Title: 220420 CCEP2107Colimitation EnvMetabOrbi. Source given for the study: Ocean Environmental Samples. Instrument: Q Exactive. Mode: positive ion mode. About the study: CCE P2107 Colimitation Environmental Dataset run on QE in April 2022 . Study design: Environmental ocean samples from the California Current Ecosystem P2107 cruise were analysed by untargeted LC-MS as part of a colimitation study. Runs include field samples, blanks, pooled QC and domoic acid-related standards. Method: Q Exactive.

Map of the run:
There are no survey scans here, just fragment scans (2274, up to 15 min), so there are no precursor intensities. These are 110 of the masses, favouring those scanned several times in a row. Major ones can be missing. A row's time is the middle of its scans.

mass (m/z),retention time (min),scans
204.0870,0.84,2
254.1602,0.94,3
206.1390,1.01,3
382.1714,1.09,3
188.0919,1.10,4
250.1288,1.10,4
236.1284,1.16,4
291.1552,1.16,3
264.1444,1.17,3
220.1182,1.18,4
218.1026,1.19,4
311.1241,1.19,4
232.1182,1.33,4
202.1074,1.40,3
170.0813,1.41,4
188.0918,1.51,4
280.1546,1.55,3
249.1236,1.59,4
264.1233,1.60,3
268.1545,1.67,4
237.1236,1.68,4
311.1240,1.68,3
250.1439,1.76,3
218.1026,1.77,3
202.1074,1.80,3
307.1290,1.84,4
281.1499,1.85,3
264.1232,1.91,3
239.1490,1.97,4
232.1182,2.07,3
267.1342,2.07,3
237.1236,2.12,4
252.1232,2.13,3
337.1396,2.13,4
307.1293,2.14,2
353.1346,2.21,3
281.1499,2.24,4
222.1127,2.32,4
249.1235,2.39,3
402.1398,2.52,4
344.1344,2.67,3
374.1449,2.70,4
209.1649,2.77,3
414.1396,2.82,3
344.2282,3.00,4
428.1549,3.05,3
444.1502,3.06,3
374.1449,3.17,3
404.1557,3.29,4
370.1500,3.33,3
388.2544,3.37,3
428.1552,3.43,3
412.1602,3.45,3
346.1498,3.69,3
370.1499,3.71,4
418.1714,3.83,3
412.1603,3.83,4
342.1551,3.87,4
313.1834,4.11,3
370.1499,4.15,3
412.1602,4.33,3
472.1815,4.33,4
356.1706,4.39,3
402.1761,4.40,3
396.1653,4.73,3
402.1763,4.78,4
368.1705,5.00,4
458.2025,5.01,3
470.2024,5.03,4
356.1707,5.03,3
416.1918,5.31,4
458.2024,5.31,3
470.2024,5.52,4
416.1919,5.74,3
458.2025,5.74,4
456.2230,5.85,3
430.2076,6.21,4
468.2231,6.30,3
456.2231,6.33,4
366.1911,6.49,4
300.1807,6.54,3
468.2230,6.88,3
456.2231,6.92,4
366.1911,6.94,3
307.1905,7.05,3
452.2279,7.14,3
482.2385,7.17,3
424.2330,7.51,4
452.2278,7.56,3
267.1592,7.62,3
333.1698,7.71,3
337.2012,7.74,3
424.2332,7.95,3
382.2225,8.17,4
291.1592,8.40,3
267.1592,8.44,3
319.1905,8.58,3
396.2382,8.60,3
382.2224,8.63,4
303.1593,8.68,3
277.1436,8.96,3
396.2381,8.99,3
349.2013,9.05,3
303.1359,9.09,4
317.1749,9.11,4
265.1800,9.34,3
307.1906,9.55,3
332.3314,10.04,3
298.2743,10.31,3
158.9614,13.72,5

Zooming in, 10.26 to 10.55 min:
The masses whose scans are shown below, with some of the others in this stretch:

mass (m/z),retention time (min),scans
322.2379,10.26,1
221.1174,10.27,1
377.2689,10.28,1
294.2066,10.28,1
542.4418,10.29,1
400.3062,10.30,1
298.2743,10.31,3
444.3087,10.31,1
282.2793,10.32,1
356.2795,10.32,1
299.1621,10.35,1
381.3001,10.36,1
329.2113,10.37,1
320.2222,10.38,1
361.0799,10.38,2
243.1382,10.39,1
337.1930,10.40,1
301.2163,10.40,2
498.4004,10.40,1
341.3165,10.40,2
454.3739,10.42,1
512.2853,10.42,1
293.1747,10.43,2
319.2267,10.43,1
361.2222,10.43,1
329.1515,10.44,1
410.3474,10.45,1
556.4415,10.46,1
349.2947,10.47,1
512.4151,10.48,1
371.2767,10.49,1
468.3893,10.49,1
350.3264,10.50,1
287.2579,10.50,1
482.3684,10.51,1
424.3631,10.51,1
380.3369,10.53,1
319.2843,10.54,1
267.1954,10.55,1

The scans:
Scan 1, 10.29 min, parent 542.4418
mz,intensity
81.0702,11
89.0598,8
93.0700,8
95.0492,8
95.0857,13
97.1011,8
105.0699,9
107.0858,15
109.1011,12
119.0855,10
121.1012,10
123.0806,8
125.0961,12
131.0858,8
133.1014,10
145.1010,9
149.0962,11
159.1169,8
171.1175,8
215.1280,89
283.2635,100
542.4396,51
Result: Tentative composition C31H60NO6+. (p = 0.59).
Peaks:
- 81.0702 = C6H9+
- 93.0700 = C7H9+
- 95.0492 = C6H7O+
- 95.0857 = C7H11+
- 97.1011 = C7H13+
- 105.0699 = C8H9+
- 107.0858 = C8H11+
- 109.1011 = C8H13+
- 119.0855 = C9H11+
- 121.1012 = C9H13+
- 123.0806 = C8H11O+
- 125.0961 = C8H13O+
- 131.0858 = C10H11+
- 149.0962 = C10H13O+
- 159.1169 = C12H15+
- 171.1175 = C13H15+
- 215.1280 = C11H19O4+
- 283.2635 = C18H35O2+
- 542.4396 = C31H60NO6+ (precursor)

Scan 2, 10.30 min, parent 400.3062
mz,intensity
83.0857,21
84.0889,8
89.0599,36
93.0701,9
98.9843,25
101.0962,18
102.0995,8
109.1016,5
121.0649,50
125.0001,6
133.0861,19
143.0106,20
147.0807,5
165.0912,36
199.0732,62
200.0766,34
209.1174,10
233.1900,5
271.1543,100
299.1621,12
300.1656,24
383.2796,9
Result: Ion C22H42NO5+, likely [M+NH4]+ of C22H38O5; structure open. (p = 0.98).
Peaks:
- 83.0857 = C6H11+
- 93.0701 = C7H9+
- 101.0962 = C6H13O+
- 109.1016 = C8H13+
- 121.0649 = C8H9O+
- 147.0807 = C10H11O+
- 165.0912 = C10H13O2+
- 209.1174 = C12H17O3+
- 271.1543 = C14H23O5+
- 383.2796 = C22H39O5+ loss of NH3
Possible structures for C22H38O5 [M+NH4]+ (probability):
- Triton X-45(n=4), CC(C)(C)CC(C)(C)c1ccc(OCCOCCOCCOCCO)cc1: 0.44
- something else: 0.56

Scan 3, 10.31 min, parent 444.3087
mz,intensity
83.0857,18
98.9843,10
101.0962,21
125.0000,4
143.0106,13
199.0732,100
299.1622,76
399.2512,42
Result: Ion C20H47NO7P+, likely [M+NH4]+ of C20H43O7P; structure open. (p = 0.85).
Peaks:
- 83.0857 = C6H11+
- 98.9843 = H4O4P+
- 101.0962 = C6H13O+
- 125.0000 = C2H6O4P+
- 143.0106 = C2H8O5P+
- 199.0732 = C6H16O5P+
- 299.1622 = C12H28O6P+
- 399.2512 = C18H40O7P+ loss of C2H7N
Possible structures for C20H43O7P [M+NH4]+ (probability):
- CCCCCCOCCOP(=O)(OCCOCCCC)OCCOCCCC (in silico): 0.10
- something else: 0.90

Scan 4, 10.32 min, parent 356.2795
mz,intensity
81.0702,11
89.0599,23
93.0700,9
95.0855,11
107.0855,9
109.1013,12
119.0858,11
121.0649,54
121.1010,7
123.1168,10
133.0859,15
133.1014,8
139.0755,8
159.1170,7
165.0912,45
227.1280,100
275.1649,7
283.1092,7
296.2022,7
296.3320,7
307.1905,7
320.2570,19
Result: Ion C20H38NO4+, likely [M+NH4]+ of C20H34O4; structure open. (p = 0.92). Class: Benzene and substituted derivatives.
Peaks:
- 81.0702 = C6H9+
- 93.0700 = C7H9+
- 95.0855 = C7H11+
- 107.0855 = C8H11+
- 109.1013 = C8H13+
- 119.0858 = C9H11+
- 121.0649 = C8H9O+
- 121.1010 = C9H13+
- 123.1168 = C9H15+
- 139.0755 = C8H11O2+
- 159.1170 = C12H15+
- 165.0912 = C10H13O2+
- 227.1280 = C12H19O4+
Possible structures for C20H34O4 [M+NH4]+ (probability):
- CC(C)(C)CC(C)(C)c1ccc(OCCOCCOCCO)cc1: 0.49
- something else: 0.51

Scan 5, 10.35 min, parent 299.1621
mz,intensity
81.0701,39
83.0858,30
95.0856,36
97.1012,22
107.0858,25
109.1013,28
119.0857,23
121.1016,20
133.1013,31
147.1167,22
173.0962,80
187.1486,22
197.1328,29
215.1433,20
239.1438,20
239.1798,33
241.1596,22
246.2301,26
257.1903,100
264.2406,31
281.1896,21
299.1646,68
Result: Tentative composition C17H24NaO3+. (p = 0.75).
Peaks:
- 81.0701 = C6H9+
- 83.0858 = C6H11+
- 95.0856 = C7H11+
- 97.1012 = C7H13+
- 107.0858 = C8H11+
- 109.1013 = C8H13+
- 119.0857 = C9H11+
- 121.1016 = C9H13+
- 147.1167 = C11H15+
- 173.0962 = C12H13O+
- 187.1486 = C14H19+
- 197.1328 = C15H17+
- 215.1433 = C15H19O+ loss of C2H5NaO2
- 239.1438 = C17H19O+
- 241.1596 = C17H21O+
- 299.1646 = C17H24NaO3+ (precursor)

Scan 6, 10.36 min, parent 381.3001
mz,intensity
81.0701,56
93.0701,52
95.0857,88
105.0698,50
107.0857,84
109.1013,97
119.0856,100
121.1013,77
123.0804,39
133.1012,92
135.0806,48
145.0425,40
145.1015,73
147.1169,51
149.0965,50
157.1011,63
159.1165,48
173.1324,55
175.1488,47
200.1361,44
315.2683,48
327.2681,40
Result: Ion C23H41O4+, likely [M+H]+ of C23H40O4; structure open. (p = 0.84).
Peaks:
- 81.0701 = C6H9+
- 93.0701 = C7H9+
- 95.0857 = C7H11+
- 105.0698 = C8H9+
- 107.0857 = C8H11+
- 109.1013 = C8H13+
- 119.0856 = C9H11+
- 121.1013 = C9H13+
- 123.0804 = C8H11O+
- 135.0806 = C9H11O+
- 147.1169 = C11H15+
- 149.0965 = C10H13O+
- 157.1011 = C12H13+
- 159.1165 = C12H15+
- 173.1324 = C13H17+
- 175.1488 = C13H19+
- 315.2683 = C22H35O+
- 327.2681 = C23H35O+ loss of 3 H2O

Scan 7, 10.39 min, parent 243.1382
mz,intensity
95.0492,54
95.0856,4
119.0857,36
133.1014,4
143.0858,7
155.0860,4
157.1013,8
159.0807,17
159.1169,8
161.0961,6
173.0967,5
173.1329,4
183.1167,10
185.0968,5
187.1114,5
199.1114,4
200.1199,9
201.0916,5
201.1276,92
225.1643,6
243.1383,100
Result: Ion formula C16H19O2+; adduct and structure open. (p = 1.00).
Peaks:
- 95.0492 = C6H7O+
- 95.0856 = C7H11+
- 119.0857 = C9H11+
- 143.0858 = C11H11+
- 155.0860 = C12H11+ loss of C4H8O2
- 157.1013 = C12H13+ loss of C4H6O2
- 159.0807 = C11H11O+ loss of C5H8O
- 159.1169 = C12H15+ loss of C4H4O2
- 161.0961 = C11H13O+ loss of C5H6O
- 173.0967 = C12H13O+ loss of C4H6O
- 173.1329 = C13H17+ loss of C3H2O2
- 183.1167 = C14H15+ loss of C2H4O2
- 185.0968 = C13H13O+ loss of C3H6O
- 187.1114 = C13H15O+ loss of C3H4O
- 199.1114 = C14H15O+ loss of C2H4O
- 201.0916 = C13H13O2+ loss of C3H6
- 201.1276 = C14H17O+ loss of C2H2O
- 243.1383 = C16H19O2+ (precursor)

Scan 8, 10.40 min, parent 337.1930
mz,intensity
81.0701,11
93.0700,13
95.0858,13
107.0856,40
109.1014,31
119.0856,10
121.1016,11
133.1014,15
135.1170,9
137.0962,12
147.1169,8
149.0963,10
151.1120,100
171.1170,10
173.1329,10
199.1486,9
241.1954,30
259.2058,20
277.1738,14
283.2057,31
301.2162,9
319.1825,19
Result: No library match. Ranked ion formulas (unconfirmed): C20H30ClO2+, score 0.43. Mass differences fit H2O to 319.1825. Low-mass fragments fit 173.1329 C13H17+, 171.1170 C13H15+, 151.1120 C10H15O+, 149.0963 C10H13O+, 147.1169 C11H15+, 137.0962 C9H13O+, 135.1170 C10H15+, 121.1016 C9H13+, 119.0856 C9H11+, 109.1014 C8H13+, 107.0856 C8H11+, 95.0858 C7H11+, 93.0700 C7H9+, 81.0701 C6H9+.

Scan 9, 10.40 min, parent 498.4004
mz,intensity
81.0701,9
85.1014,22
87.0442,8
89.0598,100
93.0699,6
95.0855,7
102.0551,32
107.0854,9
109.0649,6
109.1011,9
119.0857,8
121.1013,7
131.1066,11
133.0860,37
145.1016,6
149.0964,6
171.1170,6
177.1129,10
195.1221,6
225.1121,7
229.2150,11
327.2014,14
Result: Ion formula C25H56NO8+; adduct and structure open. A better scan would help confirm this. (p = 0.97).
Peaks:
- 81.0701 = C6H9+
- 85.1014 = C6H13+
- 87.0442 = C4H7O2+
- 89.0598 = C4H9O2+
- 93.0699 = C7H9+
- 95.0855 = C7H11+
- 107.0854 = C8H11+
- 109.0649 = C7H9O+
- 109.1011 = C8H13+
- 119.0857 = C9H11+
- 121.1013 = C9H13+
- 131.1066 = C7H15O2+
- 149.0964 = C10H13O+
- 171.1170 = C13H15+
- 177.1129 = C8H17O4+
- 195.1221 = C8H19O5+
- 225.1121 = C12H17O4+
- 327.2014 = C14H31O8+

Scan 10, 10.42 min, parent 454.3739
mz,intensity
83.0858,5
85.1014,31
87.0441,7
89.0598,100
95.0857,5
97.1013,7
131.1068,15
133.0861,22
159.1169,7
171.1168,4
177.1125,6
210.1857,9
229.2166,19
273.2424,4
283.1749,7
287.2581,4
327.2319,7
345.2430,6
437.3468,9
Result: [M+NH4]+ of C23H48O7; a weak lead is CCCCCCCCCCCOCCOCCOCCOCCOCCOCCO or something close to it. (p = 0.51).
Peaks:
- 83.0858 = C6H11+
- 85.1014 = C6H13+
- 87.0441 = C4H7O2+
- 89.0598 = C4H9O2+
- 95.0857 = C7H11+
- 97.1013 = C7H13+
- 131.1068 = C7H15O2+
- 159.1169 = C12H15+
- 171.1168 = C13H15+
- 177.1125 = C8H17O4+
- 210.1857 = C13H24NO+
- 229.2166 = C14H29O2+
- 283.1749 = C12H27O7+
- 437.3468 = C23H49O7+ loss of NH3

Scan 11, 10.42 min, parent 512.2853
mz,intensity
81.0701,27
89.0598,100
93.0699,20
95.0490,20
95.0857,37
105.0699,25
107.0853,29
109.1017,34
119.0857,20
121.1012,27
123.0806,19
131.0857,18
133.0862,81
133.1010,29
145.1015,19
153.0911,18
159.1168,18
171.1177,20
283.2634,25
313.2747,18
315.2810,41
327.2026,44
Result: Ion C26H42NO9+, likely [M+NH4]+ of C26H38O9; structure open. A better scan would help confirm this. (p = 0.76).
Peaks:
- 81.0701 = C6H9+
- 89.0598 = C4H9O2+
- 93.0699 = C7H9+
- 95.0490 = C6H7O+
- 95.0857 = C7H11+
- 105.0699 = C8H9+
- 107.0853 = C8H11+
- 109.1017 = C8H13+
- 119.0857 = C9H11+
- 121.1012 = C9H13+
- 123.0806 = C8H11O+
- 131.0857 = C10H11+
- 153.0911 = C9H13O2+
- 159.1168 = C12H15+
- 171.1177 = C13H15+
- 283.2634 = C18H35O2+
- 313.2747 = C19H37O3+
- 327.2026 = C14H31O8+

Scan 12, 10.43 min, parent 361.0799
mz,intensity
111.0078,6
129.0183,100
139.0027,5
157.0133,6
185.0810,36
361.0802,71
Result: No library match. Ranked ion formulas (unconfirmed): C14H18ClN2O7+, score 0.29. Low-mass fragments fit 157.0133 C6H5O5+, 129.0183 C5H5O4+, 111.0078 C5H3O3+.

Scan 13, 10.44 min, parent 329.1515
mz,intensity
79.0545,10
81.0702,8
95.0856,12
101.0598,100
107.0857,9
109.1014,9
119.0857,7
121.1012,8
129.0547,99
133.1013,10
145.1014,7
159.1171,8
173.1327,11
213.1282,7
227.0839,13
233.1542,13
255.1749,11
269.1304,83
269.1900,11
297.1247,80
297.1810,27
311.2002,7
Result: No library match. Ranked ion formulas (unconfirmed): C16H26O5P+, score 0.37. Mass differences fit CH4O to 297.1247, C2H4O2 to 269.1304. Low-mass fragments fit 173.1327 C13H17+, 159.1171 C12H15+, 129.0547 C6H9O3+, 121.1012 C9H13+, 119.0857 C9H11+, 109.1014 C8H13+, 107.0857 C8H11+, 101.0598 C5H9O2+, 95.0856 C7H11+, 81.0702 C6H9+, 79.0545 C6H7+.

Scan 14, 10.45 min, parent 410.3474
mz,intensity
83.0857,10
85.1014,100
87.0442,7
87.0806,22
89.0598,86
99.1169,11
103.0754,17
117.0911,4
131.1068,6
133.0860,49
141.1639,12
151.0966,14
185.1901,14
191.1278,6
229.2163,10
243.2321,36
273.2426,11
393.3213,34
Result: [M+NH4]+ of C21H44O6; a weak lead is 2-[2-[2-[2-(2-undecoxyethoxy)ethoxy]ethoxy]ethoxy]ethanol, CCCCCCCCCCCOCCOCCOCCOCCOCCO or something close to it. (p = 0.50).
Peaks:
- 83.0857 = C6H11+
- 85.1014 = C6H13+
- 87.0442 = C4H7O2+
- 87.0806 = C5H11O+
- 99.1169 = C7H15+
- 103.0754 = C5H11O2+
- 117.0911 = C6H13O2+
- 131.1068 = C7H15O2+
- 141.1639 = C10H21+
- 151.0966 = C6H15O4+
- 185.1901 = C12H25O+
- 191.1278 = C9H19O4+
- 393.3213 = C21H45O6+ loss of NH3

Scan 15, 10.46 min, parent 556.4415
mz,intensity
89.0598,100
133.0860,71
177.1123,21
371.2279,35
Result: [M+NH4]+ of C28H58O9; probably Octaethylene glycol monododecyl ether, CCCCCCCCCCCCOCCOCCOCCOCCOCCOCCOCCOCCO or a near isomer. (p = 0.74). Class: Organooxygen compounds.
Peaks:
- 89.0598 = C4H9O2+
- 177.1123 = C8H17O4+
- 371.2279 = C16H35O9+

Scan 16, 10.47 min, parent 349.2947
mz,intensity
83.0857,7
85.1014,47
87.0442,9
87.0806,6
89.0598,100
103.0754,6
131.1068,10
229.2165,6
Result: Ion C19H41O5+, likely [M+H]+ of C19H40O5; structure open. (p = 0.99).
Peaks:
- 83.0857 = C6H11+
- 85.1014 = C6H13+
- 87.0442 = C4H7O2+
- 87.0806 = C5H11O+
- 103.0754 = C5H11O2+
- 131.1068 = C7H15O2+
- 229.2165 = C14H29O2+
Possible structures for C19H40O5 [M+H]+ (probability):
- CCCCCCCCCCOCCOCCOCCOCC(C)O (in silico): 0.08
- CCCCCCCCCCOCC(C)OCCOCCOCCO (in silico): 0.03
- CCCCCCCCCCOCCOCCOCCOCCCO (in silico): 0.03
- something else: 0.86

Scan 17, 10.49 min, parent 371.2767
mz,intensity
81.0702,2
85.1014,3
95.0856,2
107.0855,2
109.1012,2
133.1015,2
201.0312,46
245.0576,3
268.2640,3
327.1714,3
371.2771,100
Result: Elutes with scan 16, and together they fit one molecule, C19H40O5, as [M+H]+ there and [M+Na]+ here. The ion is then C19H40NaO5+.

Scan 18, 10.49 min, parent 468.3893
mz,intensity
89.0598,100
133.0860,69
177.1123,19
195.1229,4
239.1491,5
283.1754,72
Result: Ion C24H54NO7+, likely [M+NH4]+ of C24H50O7; structure open. (p = 0.84). Class: Organooxygen compounds.
Peaks:
- 195.1229 = C8H19O5+
- 239.1491 = C10H23O6+
- 283.1754 = C12H27O7+
Possible structures for C24H50O7 [M+NH4]+ (probability):
- Hexaethylene glycol monododecyl ether, CCCCCCCCCCCCOCCOCCOCCOCCOCCOCCO: 0.29
- CCCCCCCCCCC(C)OCCOCCOCCOCCOCCOCCO (in silico): 0.05
- something else: 0.66

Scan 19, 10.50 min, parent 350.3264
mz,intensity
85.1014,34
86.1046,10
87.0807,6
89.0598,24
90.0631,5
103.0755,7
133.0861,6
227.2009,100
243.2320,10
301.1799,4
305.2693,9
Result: Ion formula C19H44NO4+; adduct and structure open. A better scan would help confirm this. Some main peaks are unassigned, so the spectrum may be mixed.

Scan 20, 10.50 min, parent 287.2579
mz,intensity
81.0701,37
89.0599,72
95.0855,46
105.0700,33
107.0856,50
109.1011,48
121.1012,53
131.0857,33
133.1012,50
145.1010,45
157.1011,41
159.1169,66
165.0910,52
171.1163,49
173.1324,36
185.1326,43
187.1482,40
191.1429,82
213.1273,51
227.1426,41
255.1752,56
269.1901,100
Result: Ion formula C17H35O3+; adduct and structure open. A better scan would help confirm this.

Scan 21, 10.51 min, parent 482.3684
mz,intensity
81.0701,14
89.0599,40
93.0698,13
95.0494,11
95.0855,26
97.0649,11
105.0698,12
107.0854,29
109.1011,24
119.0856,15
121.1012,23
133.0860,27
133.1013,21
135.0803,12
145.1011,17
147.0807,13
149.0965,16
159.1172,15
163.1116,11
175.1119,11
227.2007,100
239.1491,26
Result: Ion C24H52NO8+, likely [M+NH4]+ of C24H48O8; structure open. (p = 0.98).
Peaks:
- 81.0701 = C6H9+
- 89.0599 = C4H9O2+
- 93.0698 = C7H9+
- 95.0494 = C6H7O+
- 95.0855 = C7H11+
- 97.0649 = C6H9O+
- 105.0698 = C8H9+
- 107.0854 = C8H11+
- 109.1011 = C8H13+
- 119.0856 = C9H11+
- 121.1012 = C9H13+
- 135.0803 = C9H11O+
- 147.0807 = C10H11O+
- 149.0965 = C10H13O+
- 159.1172 = C12H15+
- 163.1116 = C11H15O+
- 175.1119 = C12H15O+
- 227.2007 = C14H27O2+
- 239.1491 = C10H23O6+
Possible structures for C24H48O8 [M+NH4]+ (probability):
- CCCCCCCCCCCC(=O)OCCOCCOCCOCCOCCOCCO: 0.44
- something else: 0.56

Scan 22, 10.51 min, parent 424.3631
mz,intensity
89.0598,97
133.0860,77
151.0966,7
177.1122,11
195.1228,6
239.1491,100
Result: [M+NH4]+ of C22H46O6; probably Laureth-5, CCCCCCCCCCCCOCCOCCOCCOCCOCCO or a near isomer. (p = 0.78).
Peaks:
- 151.0966 = C6H15O4+
- 195.1228 = C8H19O5+
- 239.1491 = C10H23O6+
Possible structures for C22H46O6 [M+NH4]+ (probability):
- Laureth-5, CCCCCCCCCCCCOCCOCCOCCOCCOCCO: 0.49
- CCCCCCCCCCC(C)OCCOCCOCCOCCOCCO: 0.17
- CCCCCCCCCC(CC)OCCOCCOCCOCCOCCO: 0.09
- CCCCCCCC(CCCC)OCCOCCOCCOCCOCCO: 0.04
- something else: 0.21

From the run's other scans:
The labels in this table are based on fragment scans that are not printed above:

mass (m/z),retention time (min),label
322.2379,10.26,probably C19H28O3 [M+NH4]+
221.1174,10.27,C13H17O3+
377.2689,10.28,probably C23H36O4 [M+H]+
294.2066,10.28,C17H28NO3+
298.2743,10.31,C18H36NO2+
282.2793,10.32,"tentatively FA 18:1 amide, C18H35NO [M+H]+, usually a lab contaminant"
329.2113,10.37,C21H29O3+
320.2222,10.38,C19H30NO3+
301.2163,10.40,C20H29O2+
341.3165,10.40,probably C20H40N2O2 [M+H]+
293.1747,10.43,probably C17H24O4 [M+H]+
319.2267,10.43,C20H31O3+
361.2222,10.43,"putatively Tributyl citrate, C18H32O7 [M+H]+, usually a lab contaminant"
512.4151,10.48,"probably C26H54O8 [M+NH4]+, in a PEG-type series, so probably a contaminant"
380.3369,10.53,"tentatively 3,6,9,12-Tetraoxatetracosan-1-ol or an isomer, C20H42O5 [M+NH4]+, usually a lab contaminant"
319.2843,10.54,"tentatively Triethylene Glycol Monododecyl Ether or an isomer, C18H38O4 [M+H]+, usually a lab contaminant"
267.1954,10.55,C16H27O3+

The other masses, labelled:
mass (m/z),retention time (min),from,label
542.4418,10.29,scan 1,tentatively C31H60NO6+
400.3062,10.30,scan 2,probably C22H38O5 [M+NH4]+
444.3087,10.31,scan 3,probably C20H43O7P [M+NH4]+
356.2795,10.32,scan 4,probably C20H34O4 [M+NH4]+
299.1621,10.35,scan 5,tentatively C17H24NaO3+
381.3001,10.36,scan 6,probably C23H40O4 [M+H]+
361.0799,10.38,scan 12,not assigned
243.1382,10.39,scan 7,C16H19O2+
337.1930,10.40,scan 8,not assigned
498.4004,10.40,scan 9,probably C25H56NO8+
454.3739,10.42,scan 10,"tentatively CCCCCCCCCCCOCCOCCOCCOCCOCCOCCO or an isomer, C23H48O7 [M+NH4]+, usually a lab contaminant"
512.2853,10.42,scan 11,probably C26H38O9 [M+NH4]+
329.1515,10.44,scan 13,not assigned
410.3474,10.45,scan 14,"tentatively 2-[2-[2-[2-(2-undecoxyethoxy)ethoxy]ethoxy]ethoxy]ethanol or an isomer, C21H44O6 [M+NH4]+, usually a lab contaminant"
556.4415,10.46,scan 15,"likely Octaethylene glycol monododecyl ether or an isomer, C28H58O9 [M+NH4]+, usually a lab contaminant"
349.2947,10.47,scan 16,probably C19H40O5 [M+H]+
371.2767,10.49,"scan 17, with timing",probably [M+Na]+ of the molecule that gives 349.2947 (C19H40O5)
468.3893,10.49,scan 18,"probably C24H50O7 [M+NH4]+, in a PEG-type series, so probably a contaminant"
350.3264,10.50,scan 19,probably C19H44NO4+ (the spectrum may be mixed)
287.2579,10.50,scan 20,probably C17H35O3+
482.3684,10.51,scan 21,probably C24H48O8 [M+NH4]+
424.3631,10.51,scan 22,"likely Laureth-5 or an isomer, C22H46O6 [M+NH4]+, usually a lab contaminant"

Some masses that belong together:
- At 10.47 min, 2 masses probably come from one molecule, C19H40O5: 349.2947 [M+H]+ and 371.2767 [M+Na]+.